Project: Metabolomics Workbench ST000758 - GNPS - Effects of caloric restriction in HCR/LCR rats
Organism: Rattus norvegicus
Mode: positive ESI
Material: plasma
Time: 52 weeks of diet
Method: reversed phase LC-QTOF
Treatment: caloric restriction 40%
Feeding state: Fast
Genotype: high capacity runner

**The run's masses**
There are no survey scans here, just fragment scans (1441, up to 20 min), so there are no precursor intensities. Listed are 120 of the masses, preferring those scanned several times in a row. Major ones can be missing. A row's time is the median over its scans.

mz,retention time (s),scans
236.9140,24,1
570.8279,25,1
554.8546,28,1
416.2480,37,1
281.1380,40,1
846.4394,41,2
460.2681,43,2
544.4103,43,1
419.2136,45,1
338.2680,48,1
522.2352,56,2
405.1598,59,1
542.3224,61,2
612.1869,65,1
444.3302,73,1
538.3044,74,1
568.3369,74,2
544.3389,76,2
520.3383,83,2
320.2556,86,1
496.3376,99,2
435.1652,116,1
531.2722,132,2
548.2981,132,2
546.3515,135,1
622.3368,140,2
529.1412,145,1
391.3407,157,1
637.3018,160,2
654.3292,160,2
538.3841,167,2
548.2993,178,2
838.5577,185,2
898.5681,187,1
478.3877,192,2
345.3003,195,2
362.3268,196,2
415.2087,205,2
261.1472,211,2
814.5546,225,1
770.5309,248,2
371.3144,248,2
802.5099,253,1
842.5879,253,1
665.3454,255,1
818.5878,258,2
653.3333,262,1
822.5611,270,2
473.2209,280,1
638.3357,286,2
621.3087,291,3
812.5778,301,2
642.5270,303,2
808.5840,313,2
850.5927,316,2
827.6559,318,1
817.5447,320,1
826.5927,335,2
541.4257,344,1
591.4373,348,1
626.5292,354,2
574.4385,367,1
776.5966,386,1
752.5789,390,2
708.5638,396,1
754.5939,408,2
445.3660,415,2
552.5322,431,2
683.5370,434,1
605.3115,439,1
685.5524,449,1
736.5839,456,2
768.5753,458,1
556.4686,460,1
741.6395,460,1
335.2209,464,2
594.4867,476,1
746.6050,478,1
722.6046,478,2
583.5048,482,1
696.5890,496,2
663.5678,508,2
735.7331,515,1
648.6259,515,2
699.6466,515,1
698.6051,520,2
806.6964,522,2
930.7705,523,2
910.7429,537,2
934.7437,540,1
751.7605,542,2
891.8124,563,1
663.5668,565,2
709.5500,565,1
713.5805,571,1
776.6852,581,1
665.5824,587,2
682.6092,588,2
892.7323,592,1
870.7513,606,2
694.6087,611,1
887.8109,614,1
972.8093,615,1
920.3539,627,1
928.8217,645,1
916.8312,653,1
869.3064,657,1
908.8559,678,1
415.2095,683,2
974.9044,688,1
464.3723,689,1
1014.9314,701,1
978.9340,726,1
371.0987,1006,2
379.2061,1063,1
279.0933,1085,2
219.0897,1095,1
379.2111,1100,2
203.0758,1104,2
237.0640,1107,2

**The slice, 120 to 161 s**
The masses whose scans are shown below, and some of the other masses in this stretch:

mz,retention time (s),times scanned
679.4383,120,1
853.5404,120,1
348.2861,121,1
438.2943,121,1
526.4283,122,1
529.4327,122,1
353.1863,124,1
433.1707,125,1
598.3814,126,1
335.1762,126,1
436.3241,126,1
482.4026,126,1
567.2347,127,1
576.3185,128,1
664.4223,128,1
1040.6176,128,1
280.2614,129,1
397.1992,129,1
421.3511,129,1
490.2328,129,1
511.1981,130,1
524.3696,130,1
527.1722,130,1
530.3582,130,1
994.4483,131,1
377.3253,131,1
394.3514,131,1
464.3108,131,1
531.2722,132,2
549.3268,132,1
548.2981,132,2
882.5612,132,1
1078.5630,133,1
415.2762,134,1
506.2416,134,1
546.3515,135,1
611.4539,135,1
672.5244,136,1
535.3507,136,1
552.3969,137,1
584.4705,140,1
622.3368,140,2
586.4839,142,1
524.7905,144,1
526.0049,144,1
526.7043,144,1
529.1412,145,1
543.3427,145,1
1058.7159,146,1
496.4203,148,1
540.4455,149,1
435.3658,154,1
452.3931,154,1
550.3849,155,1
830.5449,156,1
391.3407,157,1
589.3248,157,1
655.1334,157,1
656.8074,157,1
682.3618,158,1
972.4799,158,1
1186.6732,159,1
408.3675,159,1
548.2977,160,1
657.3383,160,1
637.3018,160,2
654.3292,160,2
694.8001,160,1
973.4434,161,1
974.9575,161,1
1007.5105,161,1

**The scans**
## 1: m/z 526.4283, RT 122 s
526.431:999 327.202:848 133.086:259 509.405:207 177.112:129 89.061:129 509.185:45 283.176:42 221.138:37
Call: Ion formula C27H60NO8+; adduct and structure open. Confidence 0.96. Likely class: Organooxygen compounds.
Assigned peaks: 283.176 C12H27O7+; 327.202 C14H31O8+; 509.405 C27H57O8+; 526.431 precursor

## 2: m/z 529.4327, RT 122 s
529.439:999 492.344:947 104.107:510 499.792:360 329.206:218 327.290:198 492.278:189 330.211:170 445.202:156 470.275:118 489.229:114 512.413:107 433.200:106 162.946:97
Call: Mass differences fit NH3 to 512.413. Low-mass fragments fit 104.107 C5H14NO+. Often a marker: 104.107 (choline); isomers are possible.

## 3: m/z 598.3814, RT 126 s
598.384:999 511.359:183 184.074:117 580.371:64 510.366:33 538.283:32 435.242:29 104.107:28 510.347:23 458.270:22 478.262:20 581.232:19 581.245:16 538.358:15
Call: LPC 24:5, C32H56NO7P, [M+H]+; lysophosphatidylcholine by its class-specific fragments.
Assigned peaks: 104.107 C5H14NO+; 184.074 C5H15NO4P+; 458.270 C23H41NO6P+; 598.384 precursor

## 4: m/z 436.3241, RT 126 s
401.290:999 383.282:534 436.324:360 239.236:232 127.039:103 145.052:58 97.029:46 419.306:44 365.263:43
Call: C22H46NO7+; most likely C22H42O7 as [M+NH4]+. No structure assigned. Confidence 0.97.
Candidates for C22H42O7 [M+NH4]+, with the chance of each: 14% CCCCCCCCCCCCCCCC(=O)OCC1OC(O)C(O)C(O)C1O; 86% not listed
Assigned peaks: 97.029 C5H5O2+; 127.039 C6H7O3+; 239.236 C16H31O+; 383.282 C22H39O5+; 401.290 C22H41O6+; 436.324 precursor

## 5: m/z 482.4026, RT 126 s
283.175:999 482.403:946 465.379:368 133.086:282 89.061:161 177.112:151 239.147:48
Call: C25H56NO7+; most likely C25H52O7 as [M+NH4]+. No structure assigned. Confidence 0.94. Likely class: Organooxygen compounds.
Candidates for C25H52O7 [M+NH4]+, with the chance of each: 20% CCCCCCCCCCCCCOCCOCCOCCOCCOCCOCCO; 10% CCCCCCCCCCCC(C)OCCOCCOCCOCCOCCOCCO (in silico); 70% not listed
Assigned peaks: 239.147 C10H23O6+; 283.175 C12H27O7+; 465.379 C25H53O7+; 482.403 precursor

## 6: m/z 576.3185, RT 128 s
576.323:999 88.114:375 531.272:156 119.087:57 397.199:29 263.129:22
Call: Low-mass fragments fit 119.087 C9H11+, 88.114 C5H14N+.

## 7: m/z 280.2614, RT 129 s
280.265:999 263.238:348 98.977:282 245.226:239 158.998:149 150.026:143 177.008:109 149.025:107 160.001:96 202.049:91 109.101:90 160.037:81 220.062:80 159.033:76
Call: Best ion formula, uncertain: C18H34NO+.

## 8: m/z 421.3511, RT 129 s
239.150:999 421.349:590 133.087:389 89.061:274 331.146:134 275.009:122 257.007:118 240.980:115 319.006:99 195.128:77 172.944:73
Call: C23H49O6+; most likely C23H48O6 as [M+H]+. No structure assigned. Confidence 0.90. Likely class: Organooxygen compounds.
Candidates for C23H48O6 [M+H]+, with the chance of each: 8% 2-[2-[2-[2-(2-tridecoxyethoxy)ethoxy]ethoxy]ethoxy]ethanol, CCCCCCCCCCCCCOCCOCCOCCOCCOCCO; 4% CCCCCCCCCCCC(C)OCCOCCOCCOCCOCCO (in silico); 88% not listed
Assigned peaks: 239.150 C10H23O6+; 421.349 precursor

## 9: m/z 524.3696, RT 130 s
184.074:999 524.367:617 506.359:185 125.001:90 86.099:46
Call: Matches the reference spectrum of LPC 18:0: C26H54NO7P, ion [M+H]+. The spectrum gives chain length, not branching or attachment site. Belongs to lysophosphatidylcholine.
Assigned peaks: 125.001 C2H6O4P+; 184.074 C5H15NO4P+; 506.359 C26H53NO6P+; 524.367 precursor

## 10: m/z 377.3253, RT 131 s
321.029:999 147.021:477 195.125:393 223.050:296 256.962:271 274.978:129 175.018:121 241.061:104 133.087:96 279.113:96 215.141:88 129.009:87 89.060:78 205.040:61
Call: Best ion formula, uncertain: C21H45O5+.

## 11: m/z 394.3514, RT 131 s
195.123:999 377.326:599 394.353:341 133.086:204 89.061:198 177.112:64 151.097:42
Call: C21H48NO5+; most likely C21H44O5 as [M+NH4]+. No structure assigned. Confidence 0.95. Likely class: Organooxygen compounds.
Candidates for C21H44O5 [M+NH4]+, with the chance of each: 26% 2-[2-[2-(2-tridecoxyethoxy)ethoxy]ethoxy]ethanol, CCCCCCCCCCCCCOCCOCCOCCOCCO; 3% 2-[2-[2-[2-(11-methyldodecoxy)ethoxy]ethoxy]ethoxy]ethanol, CC(C)CCCCCCCCCCOCCOCCOCCOCCO; 71% not listed
Assigned peaks: 151.097 C6H15O4+; 195.123 C8H19O5+; 377.326 C21H45O5+; 394.353 precursor

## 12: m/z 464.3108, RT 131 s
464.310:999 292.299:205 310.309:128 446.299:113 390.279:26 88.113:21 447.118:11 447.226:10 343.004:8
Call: Lipid LPE O-18:2 (C23H46NO6P, [M+H]+); chains and positions are not fixed. Confidence 0.95.
Assigned peaks: 88.113 C5H14N+; 292.299 C20H38N+; 310.309 C20H40NO+; 390.279 C20H41NO4P+; 464.310 precursor

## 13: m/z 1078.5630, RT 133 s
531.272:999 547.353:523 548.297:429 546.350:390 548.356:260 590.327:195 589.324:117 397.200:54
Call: Best ion formula, uncertain: C66H80NO12+. This ion alone may not settle the call. Much of the strong signal is not assigned to this ion.

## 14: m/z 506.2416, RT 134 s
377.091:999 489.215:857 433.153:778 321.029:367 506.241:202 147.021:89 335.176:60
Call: C23H42NO7P2+; most likely C23H38O7P2 as [M+NH4]+. No structure assigned. Confidence 0.81.
Candidates for C23H38O7P2 [M+NH4]+, with the chance of each: 18% CC(C)(C)c1cc(C(C)(C)C)c(OP2OCC3(CO2)COP(=O)(O)OC3)c(C(C)(C)C)c1 (in silico); 82% not listed
Assigned peaks: 147.021 C5H8O3P+; 321.029 C11H15O7P2+; 377.091 C15H23O7P2+; 433.153 C19H31O7P2+; 489.215 C23H39O7P2+; 506.241 precursor

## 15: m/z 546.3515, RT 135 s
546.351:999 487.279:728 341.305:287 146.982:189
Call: Likely the lipid LPC 18:0 (C26H54NO7P, [M+Na]+). Confidence 0.74.
Assigned peaks: 146.982 C2H5NaO4P+; 341.305 C21H41O3+; 487.279 C23H45NaO7P+; 546.351 precursor

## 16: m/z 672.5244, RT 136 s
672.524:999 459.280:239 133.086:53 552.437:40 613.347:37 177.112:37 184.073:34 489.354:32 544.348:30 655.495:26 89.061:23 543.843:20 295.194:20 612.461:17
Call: C34H74NO11+; most likely C34H70O11 as [M+NH4]+. No structure assigned. Confidence 0.85. Likely class: Organooxygen compounds.
Candidates for C34H70O11 [M+NH4]+, with the chance of each: 35% CCCCCCCCCCCCCCOCCOCCOCCOCCOCCOCCOCCOCCOCCOCCO; 5% CCCCCCCCCCCCC(C)OCCOCCOCCOCCOCCOCCOCCOCCOCCOCCO (in silico); 60% not listed
Assigned peaks: 89.061 C4H9O2+; 133.086 C6H13O3+; 177.112 C8H17O4+; 459.280 C20H43O11+; 655.495 C34H71O11+; 672.524 precursor

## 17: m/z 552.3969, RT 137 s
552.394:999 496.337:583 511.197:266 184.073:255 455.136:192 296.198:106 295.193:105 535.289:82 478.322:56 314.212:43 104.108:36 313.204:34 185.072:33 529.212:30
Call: [M+H]+ of LPC 20:0, C28H58NO7P (rule-based lipid annotation). The spectrum gives chain length, not branching or attachment site.
Assigned peaks: 104.108 C5H14NO+; 184.073 C5H15NO4P+; 296.198 C13H31NO4P+; 314.212 C13H33NO5P+; 496.337 C24H51NO7P+

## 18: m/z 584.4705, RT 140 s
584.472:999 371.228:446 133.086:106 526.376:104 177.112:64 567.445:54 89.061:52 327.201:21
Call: [M+NH4]+ of C30H62O9; a weak lead is CCCCCCCCCCCCCCOCCOCCOCCOCCOCCOCCOCCOCCO or something close to it. Confidence 0.51. Likely class: Organooxygen compounds.
Candidates for C30H62O9 [M+NH4]+, with the chance of each: 39% CCCCCCCCCCCCCCOCCOCCOCCOCCOCCOCCOCCOCCO; 5% CCCCCCCCCCCCC(C)OCCOCCOCCOCCOCCOCCOCCOCCO (in silico); 56% not listed
Assigned peaks: 89.061 C4H9O2+; 133.086 C6H13O3+; 177.112 C8H17O4+; 327.201 C14H31O8+; 371.228 C16H35O9+; 567.445 C30H63O9+; 584.472 precursor

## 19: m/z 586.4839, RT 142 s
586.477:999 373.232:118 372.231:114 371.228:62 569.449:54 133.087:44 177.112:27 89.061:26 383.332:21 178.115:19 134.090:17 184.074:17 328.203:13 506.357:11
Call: Low-mass fragments fit 89.061 C4H9O2+. Often a marker: 89.061 (polyethylene glycol unit); isomers are possible.

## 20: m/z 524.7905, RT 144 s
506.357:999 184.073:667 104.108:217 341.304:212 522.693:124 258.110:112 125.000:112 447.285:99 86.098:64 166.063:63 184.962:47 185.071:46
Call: Low-mass fragments fit 104.108 C5H14NO+, 86.098 C5H12N+. Often a marker: 104.108 (choline); isomers are possible.

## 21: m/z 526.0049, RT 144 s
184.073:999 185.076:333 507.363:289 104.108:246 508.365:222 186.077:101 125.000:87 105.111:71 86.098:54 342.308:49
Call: Low-mass fragments fit 104.108 C5H14NO+, 86.098 C5H12N+. Often a marker: 104.108 (choline); isomers are possible.

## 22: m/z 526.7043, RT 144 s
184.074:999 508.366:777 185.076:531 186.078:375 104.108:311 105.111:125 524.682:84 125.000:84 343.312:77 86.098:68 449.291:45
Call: Low-mass fragments fit 104.108 C5H14NO+, 86.098 C5H12N+. Often a marker: 104.108 (choline); isomers are possible.

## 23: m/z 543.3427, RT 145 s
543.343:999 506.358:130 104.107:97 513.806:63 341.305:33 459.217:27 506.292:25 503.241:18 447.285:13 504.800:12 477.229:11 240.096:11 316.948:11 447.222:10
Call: Low-mass fragments fit 104.107 C5H14NO+. Often a marker: 104.107 (choline); isomers are possible.

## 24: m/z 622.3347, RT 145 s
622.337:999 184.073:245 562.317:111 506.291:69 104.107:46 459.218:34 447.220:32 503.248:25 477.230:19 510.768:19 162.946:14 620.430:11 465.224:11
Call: Mass differences fit C2H4O2 to 562.317. Low-mass fragments fit 104.107 C5H14NO+. Often a marker: 104.107 (choline); isomers are possible.

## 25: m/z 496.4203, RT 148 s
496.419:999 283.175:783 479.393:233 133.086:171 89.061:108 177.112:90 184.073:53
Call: C26H58NO7+; most likely C26H54O7 as [M+NH4]+. No structure assigned. Confidence 0.99. Likely class: Organooxygen compounds.
Assigned peaks: 283.175 C12H27O7+; 479.393 C26H55O7+; 496.419 precursor

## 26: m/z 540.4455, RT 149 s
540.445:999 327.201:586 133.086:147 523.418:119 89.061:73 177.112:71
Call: C28H62NO8+; most likely C28H58O8 as [M+NH4]+. No structure assigned. Confidence 0.87.
Candidates for C28H58O8 [M+NH4]+, with the chance of each: 26% CCCCCCCCCCCCCCOCCOCCOCCOCCOCCOCCOCCO; 6% CCCCCCCCCCCCC(C)OCCOCCOCCOCCOCCOCCOCCO (in silico); 68% not listed
Assigned peaks: 327.201 C14H31O8+; 523.418 C28H59O8+; 540.445 precursor

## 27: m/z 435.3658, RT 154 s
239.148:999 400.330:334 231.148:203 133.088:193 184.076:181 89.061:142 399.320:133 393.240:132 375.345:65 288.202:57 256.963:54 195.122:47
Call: Mass differences fit H2O + NH3 to 400.330. Low-mass fragments fit 89.061 C4H9O2+.

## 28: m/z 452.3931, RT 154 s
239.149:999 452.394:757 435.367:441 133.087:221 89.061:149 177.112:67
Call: [M+NH4]+ of C24H50O6; a weak lead is CCCCCCCCCCCCCCOCCOCCOCCOCCOCCO or something close to it. Confidence 0.51. Likely class: Organooxygen compounds.
Candidates for C24H50O6 [M+NH4]+, with the chance of each: 25% CCCCCCCCCCCCCCOCCOCCOCCOCCOCCO; 5% CCCCCCCCCCCCC(C)OCCOCCOCCOCCOCCO (in silico); 70% not listed
Assigned peaks: 239.149 C10H23O6+; 435.367 C24H51O6+; 452.394 precursor

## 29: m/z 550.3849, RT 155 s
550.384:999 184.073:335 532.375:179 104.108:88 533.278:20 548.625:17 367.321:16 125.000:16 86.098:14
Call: Fragments are those of a lysophosphatidylcholine. Mass fits LPC 20:1, C28H56NO7P, as [M+H]+. Double-bond position and branching are not determined.
Assigned peaks: 104.108 C5H14NO+; 125.000 C2H6O4P+; 184.073 C5H15NO4P+; 367.321 C23H43O3+; 532.375 C28H55NO6P+; 550.384 precursor

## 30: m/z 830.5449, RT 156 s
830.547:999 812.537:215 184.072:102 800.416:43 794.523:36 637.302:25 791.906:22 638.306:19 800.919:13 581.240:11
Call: Mass differences fit H2O to 812.537, 2 H2O to 794.523.

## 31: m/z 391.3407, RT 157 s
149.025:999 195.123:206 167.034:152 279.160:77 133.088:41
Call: Ion formula C22H47O5+; adduct and structure open. This ion alone may not settle the call.

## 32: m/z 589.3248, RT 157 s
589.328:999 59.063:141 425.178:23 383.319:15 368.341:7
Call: Best ion formula, uncertain: C35H45N2O6+. This ion alone may not settle the call.

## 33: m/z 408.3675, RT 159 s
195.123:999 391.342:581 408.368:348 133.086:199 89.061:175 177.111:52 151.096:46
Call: [M+NH4]+ of C22H46O5; a weak lead is 2-[2-[2-(2-tetradecoxyethoxy)ethoxy]ethoxy]ethanol, CCCCCCCCCCCCCCOCCOCCOCCOCCO or something close to it. Confidence 0.51. Likely class: Organooxygen compounds.
Assigned peaks: 151.096 C6H15O4+; 195.123 C8H19O5+; 391.342 C22H47O5+; 408.368 precursor

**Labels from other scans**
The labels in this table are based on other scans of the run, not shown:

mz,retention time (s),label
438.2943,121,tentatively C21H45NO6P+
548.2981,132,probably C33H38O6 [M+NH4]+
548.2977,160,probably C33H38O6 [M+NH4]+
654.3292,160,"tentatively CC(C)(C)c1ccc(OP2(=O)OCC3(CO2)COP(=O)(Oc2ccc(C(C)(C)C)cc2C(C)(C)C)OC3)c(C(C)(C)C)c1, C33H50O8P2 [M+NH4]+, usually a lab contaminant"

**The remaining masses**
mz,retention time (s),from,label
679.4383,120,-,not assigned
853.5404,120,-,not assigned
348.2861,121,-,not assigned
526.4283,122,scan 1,"C27H60NO8+, in a PEG-type series, so probably a contaminant"
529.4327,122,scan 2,not assigned
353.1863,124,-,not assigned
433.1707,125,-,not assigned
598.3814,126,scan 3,"LPC 24:5, C32H56NO7P [M+H]+"
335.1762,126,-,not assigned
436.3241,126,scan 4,probably C22H42O7 [M+NH4]+
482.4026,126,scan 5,"probably C25H52O7 [M+NH4]+, in a PEG-type series, so probably a contaminant"
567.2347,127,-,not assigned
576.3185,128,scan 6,not assigned
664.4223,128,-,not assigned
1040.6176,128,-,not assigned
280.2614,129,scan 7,tentatively C18H34NO+
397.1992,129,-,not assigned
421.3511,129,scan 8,probably C23H48O6 [M+H]+
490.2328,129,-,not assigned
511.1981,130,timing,probably [M+Na]+ of the molecule that gives 506.2416 (C23H38O7P2)
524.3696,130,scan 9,"putatively LPC 18:0, C26H54NO7P [M+H]+"
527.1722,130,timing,probably [M+K]+ of the molecule that gives 506.2416 (C23H38O7P2)
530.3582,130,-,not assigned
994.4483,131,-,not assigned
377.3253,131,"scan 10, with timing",probably [M+H]+ of the molecule that gives 394.3514 (C21H44O5)
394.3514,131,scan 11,probably C21H44O5 [M+NH4]+
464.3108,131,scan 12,"LPE O-18:2, C23H46NO6P [M+H]+"
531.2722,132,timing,probably [M+H]+ of the molecule that gives 548.2981 (C33H38O6)
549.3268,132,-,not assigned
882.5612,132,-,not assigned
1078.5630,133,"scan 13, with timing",probably [2M+NH4]+ of the molecule that gives 548.2981 (C33H38O6)
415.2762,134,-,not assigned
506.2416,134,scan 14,probably C23H38O7P2 [M+NH4]+
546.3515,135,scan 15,"likely LPC 18:0, C26H54NO7P [M+Na]+"
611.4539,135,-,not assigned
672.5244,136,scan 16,probably C34H70O11 [M+NH4]+
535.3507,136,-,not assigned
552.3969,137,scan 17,"LPC 20:0, C28H58NO7P [M+H]+"
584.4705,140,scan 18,"tentatively CCCCCCCCCCCCCCOCCOCCOCCOCCOCCOCCOCCOCCO or an isomer, C30H62O9 [M+NH4]+, usually a lab contaminant"
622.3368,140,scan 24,not assigned
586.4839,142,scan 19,not assigned
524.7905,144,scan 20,not assigned
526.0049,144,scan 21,not assigned
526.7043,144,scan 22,not assigned
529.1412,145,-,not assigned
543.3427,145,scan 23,not assigned
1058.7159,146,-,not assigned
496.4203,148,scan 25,"probably C26H54O7 [M+NH4]+, in a PEG-type series, so probably a contaminant"
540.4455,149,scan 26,"probably C28H58O8 [M+NH4]+, in a PEG-type series, so probably a contaminant"
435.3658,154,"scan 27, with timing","probably [M+H]+ of the molecule that gives 452.3931 (tentatively CCCCCCCCCCCCCCOCCOCCOCCOCCOCCO or an isomer), usually a lab contaminant"
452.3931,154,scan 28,"tentatively CCCCCCCCCCCCCCOCCOCCOCCOCCOCCO or an isomer, C24H50O6 [M+NH4]+, usually a lab contaminant"
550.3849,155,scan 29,"LPC 20:1, C28H56NO7P [M+H]+"
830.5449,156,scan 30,not assigned
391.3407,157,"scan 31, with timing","probably [M+H]+ of the molecule that gives 408.3675 (C22H46O5), usually a lab contaminant"
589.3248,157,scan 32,tentatively C35H45N2O6+
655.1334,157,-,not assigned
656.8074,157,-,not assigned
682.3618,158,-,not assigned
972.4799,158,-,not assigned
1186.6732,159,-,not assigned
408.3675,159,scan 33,"tentatively 2-[2-[2-(2-tetradecoxyethoxy)ethoxy]ethoxy]ethanol or an isomer, C22H46O5 [M+NH4]+, usually a lab contaminant"
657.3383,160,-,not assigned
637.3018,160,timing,"probably [M+H]+ of the molecule that gives 654.3292 (C33H50O8P2), usually a lab contaminant"
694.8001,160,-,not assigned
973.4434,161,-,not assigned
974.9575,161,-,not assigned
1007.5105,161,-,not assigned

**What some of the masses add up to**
- At 131 s, 2 masses probably come from one molecule, C21H44O5: 394.3514 [M+NH4]+ and 377.3253 [M+H]+.
- At 132 s, 3 masses probably come from one molecule, C33H38O6: 548.2981 [M+NH4]+, 531.2722 [M+H]+ and 1078.5630 [2M+NH4]+.
- At 134 s, 3 masses probably come from one molecule, C23H38O7P2: 506.2416 [M+NH4]+, 511.1981 [M+Na]+ and 527.1722 [M+K]+.
- At 154 s, 2 masses probably come from one molecule, tentatively CCCCCCCCCCCCCCOCCOCCOCCOCCOCCO or an isomer (C24H50O6), usually a lab contaminant: 452.3931 [M+NH4]+ and 435.3658 [M+H]+.
- At 159 s, 2 masses probably come from one molecule, tentatively 2-[2-[2-(2-tetradecoxyethoxy)ethoxy]ethoxy]ethanol or an isomer (C22H46O5), usually a lab contaminant: 408.3675 [M+NH4]+ and 391.3407 [M+H]+.
- At 160 s, 2 masses probably come from one molecule, tentatively CC(C)(C)c1ccc(OP2(=O)OCC3(CO2)COP(=O)(Oc2ccc(C(C)(C)C)cc2C(C)(C)C)OC3)c(C(C)(C)C)c1 (C33H50O8P2), usually a lab contaminant: 654.3292 [M+NH4]+ and 637.3018 [M+H]+.